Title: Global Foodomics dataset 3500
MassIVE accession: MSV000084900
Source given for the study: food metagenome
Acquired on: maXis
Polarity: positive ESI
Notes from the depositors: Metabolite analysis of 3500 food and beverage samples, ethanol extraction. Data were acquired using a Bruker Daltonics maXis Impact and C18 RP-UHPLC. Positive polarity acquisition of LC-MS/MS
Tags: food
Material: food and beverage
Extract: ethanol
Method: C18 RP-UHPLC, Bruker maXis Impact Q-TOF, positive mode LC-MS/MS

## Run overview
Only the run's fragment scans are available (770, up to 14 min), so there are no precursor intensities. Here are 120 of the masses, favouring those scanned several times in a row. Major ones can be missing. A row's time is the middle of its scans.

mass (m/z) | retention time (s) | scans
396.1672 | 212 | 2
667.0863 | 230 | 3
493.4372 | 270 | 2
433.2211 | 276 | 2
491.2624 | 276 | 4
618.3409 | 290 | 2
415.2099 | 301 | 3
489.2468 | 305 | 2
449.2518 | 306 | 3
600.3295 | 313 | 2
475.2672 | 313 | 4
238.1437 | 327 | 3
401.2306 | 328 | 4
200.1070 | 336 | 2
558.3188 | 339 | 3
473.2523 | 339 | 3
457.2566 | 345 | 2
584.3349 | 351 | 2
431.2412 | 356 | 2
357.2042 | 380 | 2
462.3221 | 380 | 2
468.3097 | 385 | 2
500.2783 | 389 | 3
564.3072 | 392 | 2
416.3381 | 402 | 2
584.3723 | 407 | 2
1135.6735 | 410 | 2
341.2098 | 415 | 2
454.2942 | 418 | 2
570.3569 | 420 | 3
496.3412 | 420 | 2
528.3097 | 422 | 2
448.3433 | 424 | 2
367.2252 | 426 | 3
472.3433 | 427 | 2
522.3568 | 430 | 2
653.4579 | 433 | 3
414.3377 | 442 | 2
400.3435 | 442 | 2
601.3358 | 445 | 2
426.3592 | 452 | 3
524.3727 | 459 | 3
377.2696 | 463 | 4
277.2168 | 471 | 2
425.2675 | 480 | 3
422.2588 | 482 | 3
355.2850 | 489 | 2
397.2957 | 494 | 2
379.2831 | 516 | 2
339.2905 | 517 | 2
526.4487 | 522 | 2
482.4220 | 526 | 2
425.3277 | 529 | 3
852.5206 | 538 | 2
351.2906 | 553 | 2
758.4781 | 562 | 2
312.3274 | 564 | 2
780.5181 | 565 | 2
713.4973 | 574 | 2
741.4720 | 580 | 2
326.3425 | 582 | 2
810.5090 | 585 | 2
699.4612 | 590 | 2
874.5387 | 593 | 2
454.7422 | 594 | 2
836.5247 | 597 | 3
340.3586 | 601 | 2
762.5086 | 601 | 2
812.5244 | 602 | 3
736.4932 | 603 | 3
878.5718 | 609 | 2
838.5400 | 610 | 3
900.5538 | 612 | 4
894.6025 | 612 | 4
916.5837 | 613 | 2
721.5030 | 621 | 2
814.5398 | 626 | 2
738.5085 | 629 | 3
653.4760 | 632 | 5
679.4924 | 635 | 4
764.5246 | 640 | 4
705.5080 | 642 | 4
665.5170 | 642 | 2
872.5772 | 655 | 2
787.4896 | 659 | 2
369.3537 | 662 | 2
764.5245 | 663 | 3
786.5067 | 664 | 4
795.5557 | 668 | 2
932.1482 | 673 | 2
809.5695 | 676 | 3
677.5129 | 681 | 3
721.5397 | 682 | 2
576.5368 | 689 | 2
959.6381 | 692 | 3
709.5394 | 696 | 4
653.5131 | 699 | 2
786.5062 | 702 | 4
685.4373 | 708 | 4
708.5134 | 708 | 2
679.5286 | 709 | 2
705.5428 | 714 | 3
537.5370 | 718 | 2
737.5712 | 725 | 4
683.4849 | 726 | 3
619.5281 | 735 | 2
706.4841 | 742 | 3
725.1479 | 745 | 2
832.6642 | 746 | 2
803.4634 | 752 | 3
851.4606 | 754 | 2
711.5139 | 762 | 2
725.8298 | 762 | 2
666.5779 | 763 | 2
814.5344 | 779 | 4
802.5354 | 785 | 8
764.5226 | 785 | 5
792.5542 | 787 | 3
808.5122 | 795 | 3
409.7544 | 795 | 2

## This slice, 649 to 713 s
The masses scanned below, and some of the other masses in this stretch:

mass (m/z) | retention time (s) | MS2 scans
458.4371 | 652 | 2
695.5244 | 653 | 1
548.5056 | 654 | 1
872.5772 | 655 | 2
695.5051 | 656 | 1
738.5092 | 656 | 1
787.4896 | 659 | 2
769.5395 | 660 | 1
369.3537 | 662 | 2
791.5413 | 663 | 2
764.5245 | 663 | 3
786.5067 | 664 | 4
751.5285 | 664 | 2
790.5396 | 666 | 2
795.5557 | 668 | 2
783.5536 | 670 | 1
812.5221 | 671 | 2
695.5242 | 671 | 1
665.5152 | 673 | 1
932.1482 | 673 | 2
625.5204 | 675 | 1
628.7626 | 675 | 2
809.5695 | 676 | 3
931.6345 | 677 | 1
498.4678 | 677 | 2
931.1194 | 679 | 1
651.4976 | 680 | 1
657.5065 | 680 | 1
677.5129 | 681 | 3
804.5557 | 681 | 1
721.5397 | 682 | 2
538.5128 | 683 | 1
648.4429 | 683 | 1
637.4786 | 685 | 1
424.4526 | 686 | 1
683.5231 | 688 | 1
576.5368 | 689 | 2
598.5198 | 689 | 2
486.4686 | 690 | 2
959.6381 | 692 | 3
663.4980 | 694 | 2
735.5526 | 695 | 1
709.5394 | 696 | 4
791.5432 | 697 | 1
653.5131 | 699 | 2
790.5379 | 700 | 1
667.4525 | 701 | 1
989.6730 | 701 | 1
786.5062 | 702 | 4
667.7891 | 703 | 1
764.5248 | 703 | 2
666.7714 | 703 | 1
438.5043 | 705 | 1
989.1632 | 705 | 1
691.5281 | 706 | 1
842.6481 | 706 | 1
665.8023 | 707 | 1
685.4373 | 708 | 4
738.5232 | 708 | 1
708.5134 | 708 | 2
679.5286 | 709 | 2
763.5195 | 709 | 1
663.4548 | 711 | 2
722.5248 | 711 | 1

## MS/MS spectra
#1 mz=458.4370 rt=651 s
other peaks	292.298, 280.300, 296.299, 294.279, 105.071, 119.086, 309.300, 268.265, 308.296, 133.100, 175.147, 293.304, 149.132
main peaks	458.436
Assigned ions: 294.279 C19H36NO+, 280.300 C19H38N+, 119.086 C9H11+, 105.071 C8H9+. Tentative composition C31H56NO+.

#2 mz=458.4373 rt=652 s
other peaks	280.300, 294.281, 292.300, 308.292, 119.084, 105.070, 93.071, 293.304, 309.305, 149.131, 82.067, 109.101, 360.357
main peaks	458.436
Peaks explained: 294.281 C19H36NO+, 280.300 C19H38N+. Ion formula C31H56NO+; adduct and structure open.

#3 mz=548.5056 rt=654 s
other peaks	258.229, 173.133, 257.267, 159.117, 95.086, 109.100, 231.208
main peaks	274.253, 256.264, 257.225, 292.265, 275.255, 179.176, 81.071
Ion formula C35H66NO3+; adduct and structure open. Likely class: Sphingolipids. A better scan would help confirm this.

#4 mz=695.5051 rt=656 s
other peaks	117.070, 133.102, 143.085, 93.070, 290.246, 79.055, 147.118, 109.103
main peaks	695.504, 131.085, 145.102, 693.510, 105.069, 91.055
By mass alone: 147.118 C11H15+, 145.102 C11H13+, 131.085 C10H11+, 117.070 C9H9+, 93.070 C7H9+.

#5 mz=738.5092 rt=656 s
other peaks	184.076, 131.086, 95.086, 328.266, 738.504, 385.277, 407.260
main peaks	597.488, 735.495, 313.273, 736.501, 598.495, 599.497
Assigned product ions: 328.266 C22H34NO+, 131.086 C10H11+, 95.086 C7H11+. Ion formula C41H73NO8P+; adduct and structure open.

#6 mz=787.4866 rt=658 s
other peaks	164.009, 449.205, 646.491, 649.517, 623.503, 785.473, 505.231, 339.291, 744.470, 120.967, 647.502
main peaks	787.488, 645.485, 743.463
Unknown.

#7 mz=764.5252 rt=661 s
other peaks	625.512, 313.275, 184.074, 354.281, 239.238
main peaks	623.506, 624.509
Fragment formulas: 623.506 C41H67O4+, 354.281 C24H36NO+, 313.275 C19H37O3+, 239.238 C16H31O+. Fragments are those of a phosphatidylethanolamine. Mass fits PE 38:6, C43H74NO8P, as [M+H]+.

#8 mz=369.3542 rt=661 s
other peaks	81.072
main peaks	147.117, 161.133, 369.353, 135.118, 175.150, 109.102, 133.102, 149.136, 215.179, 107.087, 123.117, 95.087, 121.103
Likely formula C27H48O2 ([M+H-2H2O]+, ion C27H45+). Likely class: Steroids and steroid derivatives. A better scan would help confirm this.
Chance of each structure for C27H48O2 [M+H-2H2O]+:
0.11 5-beta-cholestan-3-beta,6-beta-diol, CC(C)CCCC(C)C1CCC2C3CC(O)C4CC(O)CCC4(C)C3CCC12C
0.05 CC(C)CCCC(C)C1CCC2C3CCC4CC(O)CC(O)C4(C)C3CCC12C
0.05 5beta-cholestane-3alpha,7alpha-diol, CC(C)CCCC(C)C1CCC2C3C(O)CC4CC(O)CCC4(C)C3CCC12C
0.04 5alpha-Hydroxycholesterol, CC(C)CCCC(C)C1CCC2C3CCC4(O)CC(O)CCC4(C)C3CCC12C
0.75 not listed

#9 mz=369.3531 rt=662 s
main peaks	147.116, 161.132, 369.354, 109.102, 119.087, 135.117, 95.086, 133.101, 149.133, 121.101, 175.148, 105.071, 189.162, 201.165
Fragments: 161.132 C12H17+, 149.133 C11H17+, 135.117 C10H15+, 133.101 C10H13+, 109.102 C8H13+, 95.086 C7H11+. Ion formula C27H45+; adduct and structure open. Likely class: Steroids and steroid derivatives.

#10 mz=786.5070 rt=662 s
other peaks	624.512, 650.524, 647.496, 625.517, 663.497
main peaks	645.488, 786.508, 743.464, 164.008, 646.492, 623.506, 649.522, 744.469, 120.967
Elutes with scan 7, and the two masses fit one molecule, C43H74NO8P, as [M+H]+ there and [M+Na]+ here. Assigned product ions: 743.464 C41H69NaO8P+, 623.506 C41H67O4+, 164.008 C2H8NNaO4P+. Tentatively the lipid PE 38:6 (C43H74NO8P, [M+Na]+).

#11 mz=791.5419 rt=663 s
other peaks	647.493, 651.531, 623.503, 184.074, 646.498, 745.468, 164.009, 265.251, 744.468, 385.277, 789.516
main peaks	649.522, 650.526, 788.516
Tentative composition C45H77NO8P+. The selected precursor is its M+1 isotope peak.

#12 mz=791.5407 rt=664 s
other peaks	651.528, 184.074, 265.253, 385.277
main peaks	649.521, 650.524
Tentative composition C45H77NO8P+. The selected precursor is its M+1 isotope peak.

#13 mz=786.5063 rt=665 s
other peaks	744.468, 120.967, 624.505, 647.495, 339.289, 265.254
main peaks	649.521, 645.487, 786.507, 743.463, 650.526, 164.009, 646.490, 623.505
Comes out with scan 7, and together they fit one molecule, C43H74NO8P, as [M+H]+ there and [M+Na]+ here. Fragments: 743.463 C41H69NaO8P+, 339.289 C21H39O3+, 265.254 C18H33O+, 164.009 C2H8NNaO4P+. Tentatively the lipid PE 38:6 (C43H74NO8P, [M+Na]+).

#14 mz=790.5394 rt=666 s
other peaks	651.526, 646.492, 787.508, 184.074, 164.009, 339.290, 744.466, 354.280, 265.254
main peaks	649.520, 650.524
Assigned ions: 354.280 C24H36NO+, 339.290 C21H39O3+. Ion formula C45H77NO8P+; adduct and structure open. Likely class: Glycerophospholipids.

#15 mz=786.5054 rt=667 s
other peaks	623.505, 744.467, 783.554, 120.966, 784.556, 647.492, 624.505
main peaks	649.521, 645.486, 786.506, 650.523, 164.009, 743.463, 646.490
Elutes with scan 7, and the two masses fit one molecule, C43H74NO8P, as [M+H]+ there and [M+Na]+ here. The ion is then C43H74NNaO8P+.

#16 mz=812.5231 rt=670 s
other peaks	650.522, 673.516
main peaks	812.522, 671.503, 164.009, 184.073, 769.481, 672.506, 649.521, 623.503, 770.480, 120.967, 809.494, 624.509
Assigned ions: 769.481 C43H71NaO8P+, 649.521 C43H69O4+, 164.009 C2H8NNaO4P+. Tentative composition C45H76NNaO8P+. Likely class: Glycerophospholipids.

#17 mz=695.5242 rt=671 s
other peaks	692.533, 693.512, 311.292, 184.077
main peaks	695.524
Reads as inorganic or metal-containing ion.

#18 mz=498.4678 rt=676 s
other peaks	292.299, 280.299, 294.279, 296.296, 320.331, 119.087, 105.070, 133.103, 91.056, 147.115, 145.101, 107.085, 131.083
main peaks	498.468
Tentative composition C34H60NO+. A better scan would help confirm this.

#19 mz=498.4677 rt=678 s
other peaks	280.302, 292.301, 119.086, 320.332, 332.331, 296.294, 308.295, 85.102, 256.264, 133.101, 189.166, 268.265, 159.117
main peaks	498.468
Tentative composition C34H60NO+.

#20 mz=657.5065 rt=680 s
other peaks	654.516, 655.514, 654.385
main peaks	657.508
Tentative composition C39H70NaO6+. A better scan would help confirm this.

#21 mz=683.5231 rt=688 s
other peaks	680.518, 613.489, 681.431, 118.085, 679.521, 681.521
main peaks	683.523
Tentative composition C41H72NaO6+. Another ion of the same compound would help confirm this.

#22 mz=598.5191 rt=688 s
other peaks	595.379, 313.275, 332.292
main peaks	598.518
Ion formula C37H69NNaO3+; adduct and structure open. Another ion of the same compound would help confirm this.

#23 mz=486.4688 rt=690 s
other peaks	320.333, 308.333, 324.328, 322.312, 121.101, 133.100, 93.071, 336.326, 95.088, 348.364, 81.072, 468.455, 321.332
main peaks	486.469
Tentative composition C33H60NO+. A better scan would help confirm this.
Chance of each structure for C33H59NO [M+H]+:
0.07 CC(CCCCCCCN)CCCC(C)C1CCC2C3CC=C4CC(O)CCC4(C)C3CCC12C
0.07 CC(C)CCCC(C)C1CCC2C3CC=C4CC(O)(CCCCCCN)CCC4(C)C3CCC12C
0.07 CC(C)CCCC(C)C1CCC2C3CCC4CC(OCN5CCCCC5)CCC4(C)C3CCC12C
0.07 CC(C)CCCC(C)C1CCC2C3CCC4=CC(NCCCCCCO)CCC4(C)C3CCC12C
0.06 CCCCNCCOC1CCC2(C)C(=CCC3C2CCC2(C)C(C(C)CCCC(C)C)CCC32)C1
0.66 not listed

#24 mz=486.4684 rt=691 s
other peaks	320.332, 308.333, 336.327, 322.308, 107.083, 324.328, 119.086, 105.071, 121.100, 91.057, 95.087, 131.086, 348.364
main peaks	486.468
Tentative composition C33H60NO+. A better scan would help confirm this.

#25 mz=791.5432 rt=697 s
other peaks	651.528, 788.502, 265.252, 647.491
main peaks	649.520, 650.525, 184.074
Ion formula C45H77NO8P+; adduct and structure open. Likely class: Glycerophospholipids. The selected precursor is its M+1 isotope peak.

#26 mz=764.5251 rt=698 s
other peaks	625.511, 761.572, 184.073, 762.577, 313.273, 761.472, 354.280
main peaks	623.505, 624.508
Ion formula C43H75NO8P+; adduct and structure open. Likely class: Glycerophospholipids. A better scan would help confirm this.

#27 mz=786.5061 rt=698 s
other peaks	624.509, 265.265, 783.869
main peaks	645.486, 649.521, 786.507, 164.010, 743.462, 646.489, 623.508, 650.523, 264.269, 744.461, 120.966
Fragment formulas: 744.461 C40H68NNaO8P+, 743.462 C41H69NaO8P+, 264.269 C18H34N+, 164.010 C2H8NNaO4P+. Tentative composition C43H74NNaO8P+. Likely class: Glycerophospholipids.

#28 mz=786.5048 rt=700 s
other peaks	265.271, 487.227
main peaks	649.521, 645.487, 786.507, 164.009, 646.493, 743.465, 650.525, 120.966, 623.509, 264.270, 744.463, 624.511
Tentative composition C43H74NNaO8P+. Likely class: Glycerophospholipids.

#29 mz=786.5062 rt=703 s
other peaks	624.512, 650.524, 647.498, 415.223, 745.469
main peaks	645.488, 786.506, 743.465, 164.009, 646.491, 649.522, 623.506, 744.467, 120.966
Peaks explained: 743.465 C41H69NaO8P+, 164.009 C2H8NNaO4P+. Tentatively the lipid PE 38:6 (C43H74NO8P, [M+Na]+).

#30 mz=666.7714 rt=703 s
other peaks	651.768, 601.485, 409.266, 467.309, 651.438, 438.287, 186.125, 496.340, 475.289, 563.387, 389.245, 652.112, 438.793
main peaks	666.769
Reads as inorganic or metal-containing ion. A better scan would help confirm this.

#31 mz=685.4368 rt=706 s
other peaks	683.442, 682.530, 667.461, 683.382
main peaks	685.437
Ion formula C42H63NaO4P+; adduct and structure open. Another ion of the same compound would help confirm this.

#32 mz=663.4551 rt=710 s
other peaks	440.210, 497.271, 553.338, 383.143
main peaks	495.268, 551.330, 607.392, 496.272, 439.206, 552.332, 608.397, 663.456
Assigned product ions: 607.392 C38H56O4P+, 551.330 C34H48O4P+, 495.268 C30H40O4P+, 439.206 C26H32O4P+, 383.143 C22H24O4P+. C42H63O4P, seen as [M+H]+. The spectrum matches Tris(2,4-di-tert-butylphenyl)phosphate, CC(C)(C)c1ccc(OP(=O)(Oc2ccc(C(C)(C)C)cc2C(C)(C)C)Oc2ccc(C(C)(C)C)cc2C(C)(C)C)c(C(C)(C)C)c1 (MSI level 2).

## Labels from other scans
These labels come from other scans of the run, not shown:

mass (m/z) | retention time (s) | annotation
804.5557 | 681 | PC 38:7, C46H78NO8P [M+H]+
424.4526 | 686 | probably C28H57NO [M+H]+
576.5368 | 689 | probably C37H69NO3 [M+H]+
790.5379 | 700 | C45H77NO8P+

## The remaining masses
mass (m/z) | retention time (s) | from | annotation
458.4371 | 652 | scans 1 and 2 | tentatively C31H56NO+
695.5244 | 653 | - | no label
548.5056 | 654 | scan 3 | probably C35H66NO3+
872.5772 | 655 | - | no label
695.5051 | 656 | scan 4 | no label
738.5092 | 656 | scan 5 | probably C41H73NO8P+
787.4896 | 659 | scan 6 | no label
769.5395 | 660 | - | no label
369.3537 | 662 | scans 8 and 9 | probably C27H48O2 [M+H-2H2O]+
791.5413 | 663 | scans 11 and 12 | perhaps an isotope peak of C45H77NO8P+
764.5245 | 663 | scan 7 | PE 38:6, C43H74NO8P [M+H]+
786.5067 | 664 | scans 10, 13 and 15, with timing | probably [M+Na]+ of the molecule that gives 764.5245 (PE 38:6)
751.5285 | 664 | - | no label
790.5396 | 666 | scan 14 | C45H77NO8P+
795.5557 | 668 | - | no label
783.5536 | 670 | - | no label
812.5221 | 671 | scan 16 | tentatively C45H76NNaO8P+
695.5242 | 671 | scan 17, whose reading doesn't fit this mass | no label
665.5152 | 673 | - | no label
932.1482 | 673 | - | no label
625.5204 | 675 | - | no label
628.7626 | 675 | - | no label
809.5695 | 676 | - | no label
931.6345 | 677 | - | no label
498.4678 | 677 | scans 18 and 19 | tentatively C34H60NO+
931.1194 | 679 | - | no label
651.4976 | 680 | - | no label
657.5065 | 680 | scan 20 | tentatively C39H70NaO6+
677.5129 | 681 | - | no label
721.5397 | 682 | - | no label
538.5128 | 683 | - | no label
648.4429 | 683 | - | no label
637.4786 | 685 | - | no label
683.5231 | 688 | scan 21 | tentatively C41H72NaO6+
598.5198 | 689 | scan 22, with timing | probably [M+Na]+ of the molecule that gives 576.5368 (C37H69NO3)
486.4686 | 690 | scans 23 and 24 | tentatively C33H60NO+
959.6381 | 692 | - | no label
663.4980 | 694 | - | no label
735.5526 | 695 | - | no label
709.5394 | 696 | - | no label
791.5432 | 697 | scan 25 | perhaps an isotope peak of C45H77NO8P+
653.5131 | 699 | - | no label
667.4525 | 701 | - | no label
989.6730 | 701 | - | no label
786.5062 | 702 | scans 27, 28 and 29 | tentatively PE 38:6, C43H74NO8P [M+Na]+
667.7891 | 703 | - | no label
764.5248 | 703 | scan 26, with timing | probably [M+H]+ of the molecule that gives 786.5062 (tentatively PE 38:6)
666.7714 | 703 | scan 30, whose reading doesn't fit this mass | no label
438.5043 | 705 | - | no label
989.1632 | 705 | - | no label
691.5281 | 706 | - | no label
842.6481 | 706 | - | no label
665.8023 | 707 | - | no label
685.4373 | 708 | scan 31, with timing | probably [M+Na]+ of the molecule that gives 663.4548 (putatively Tris(2,4-di-tert-butylphenyl)phosphate), usually a lab contaminant
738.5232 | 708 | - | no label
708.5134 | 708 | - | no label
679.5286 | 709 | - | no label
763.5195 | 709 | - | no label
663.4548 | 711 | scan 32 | putatively Tris(2,4-di-tert-butylphenyl)phosphate, C42H63O4P [M+H]+, usually a lab contaminant
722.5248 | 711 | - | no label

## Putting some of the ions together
- At 663 s, 2 masses probably come from one molecule, PE 38:6 (C43H74NO8P): 764.5245 [M+H]+ and 786.5067 [M+Na]+.
- At 689 s, 2 masses probably come from one molecule, C37H69NO3: 576.5368 [M+H]+ and 598.5198 [M+Na]+.
- At 702 s, 2 masses probably come from one molecule, tentatively PE 38:6 (C43H74NO8P): 786.5062 [M+Na]+ and 764.5248 [M+H]+.
- At 711 s, 2 masses probably come from one molecule, putatively Tris(2,4-di-tert-butylphenyl)phosphate (C42H63O4P), usually a lab contaminant: 663.4548 [M+H]+ and 685.4373 [M+Na]+.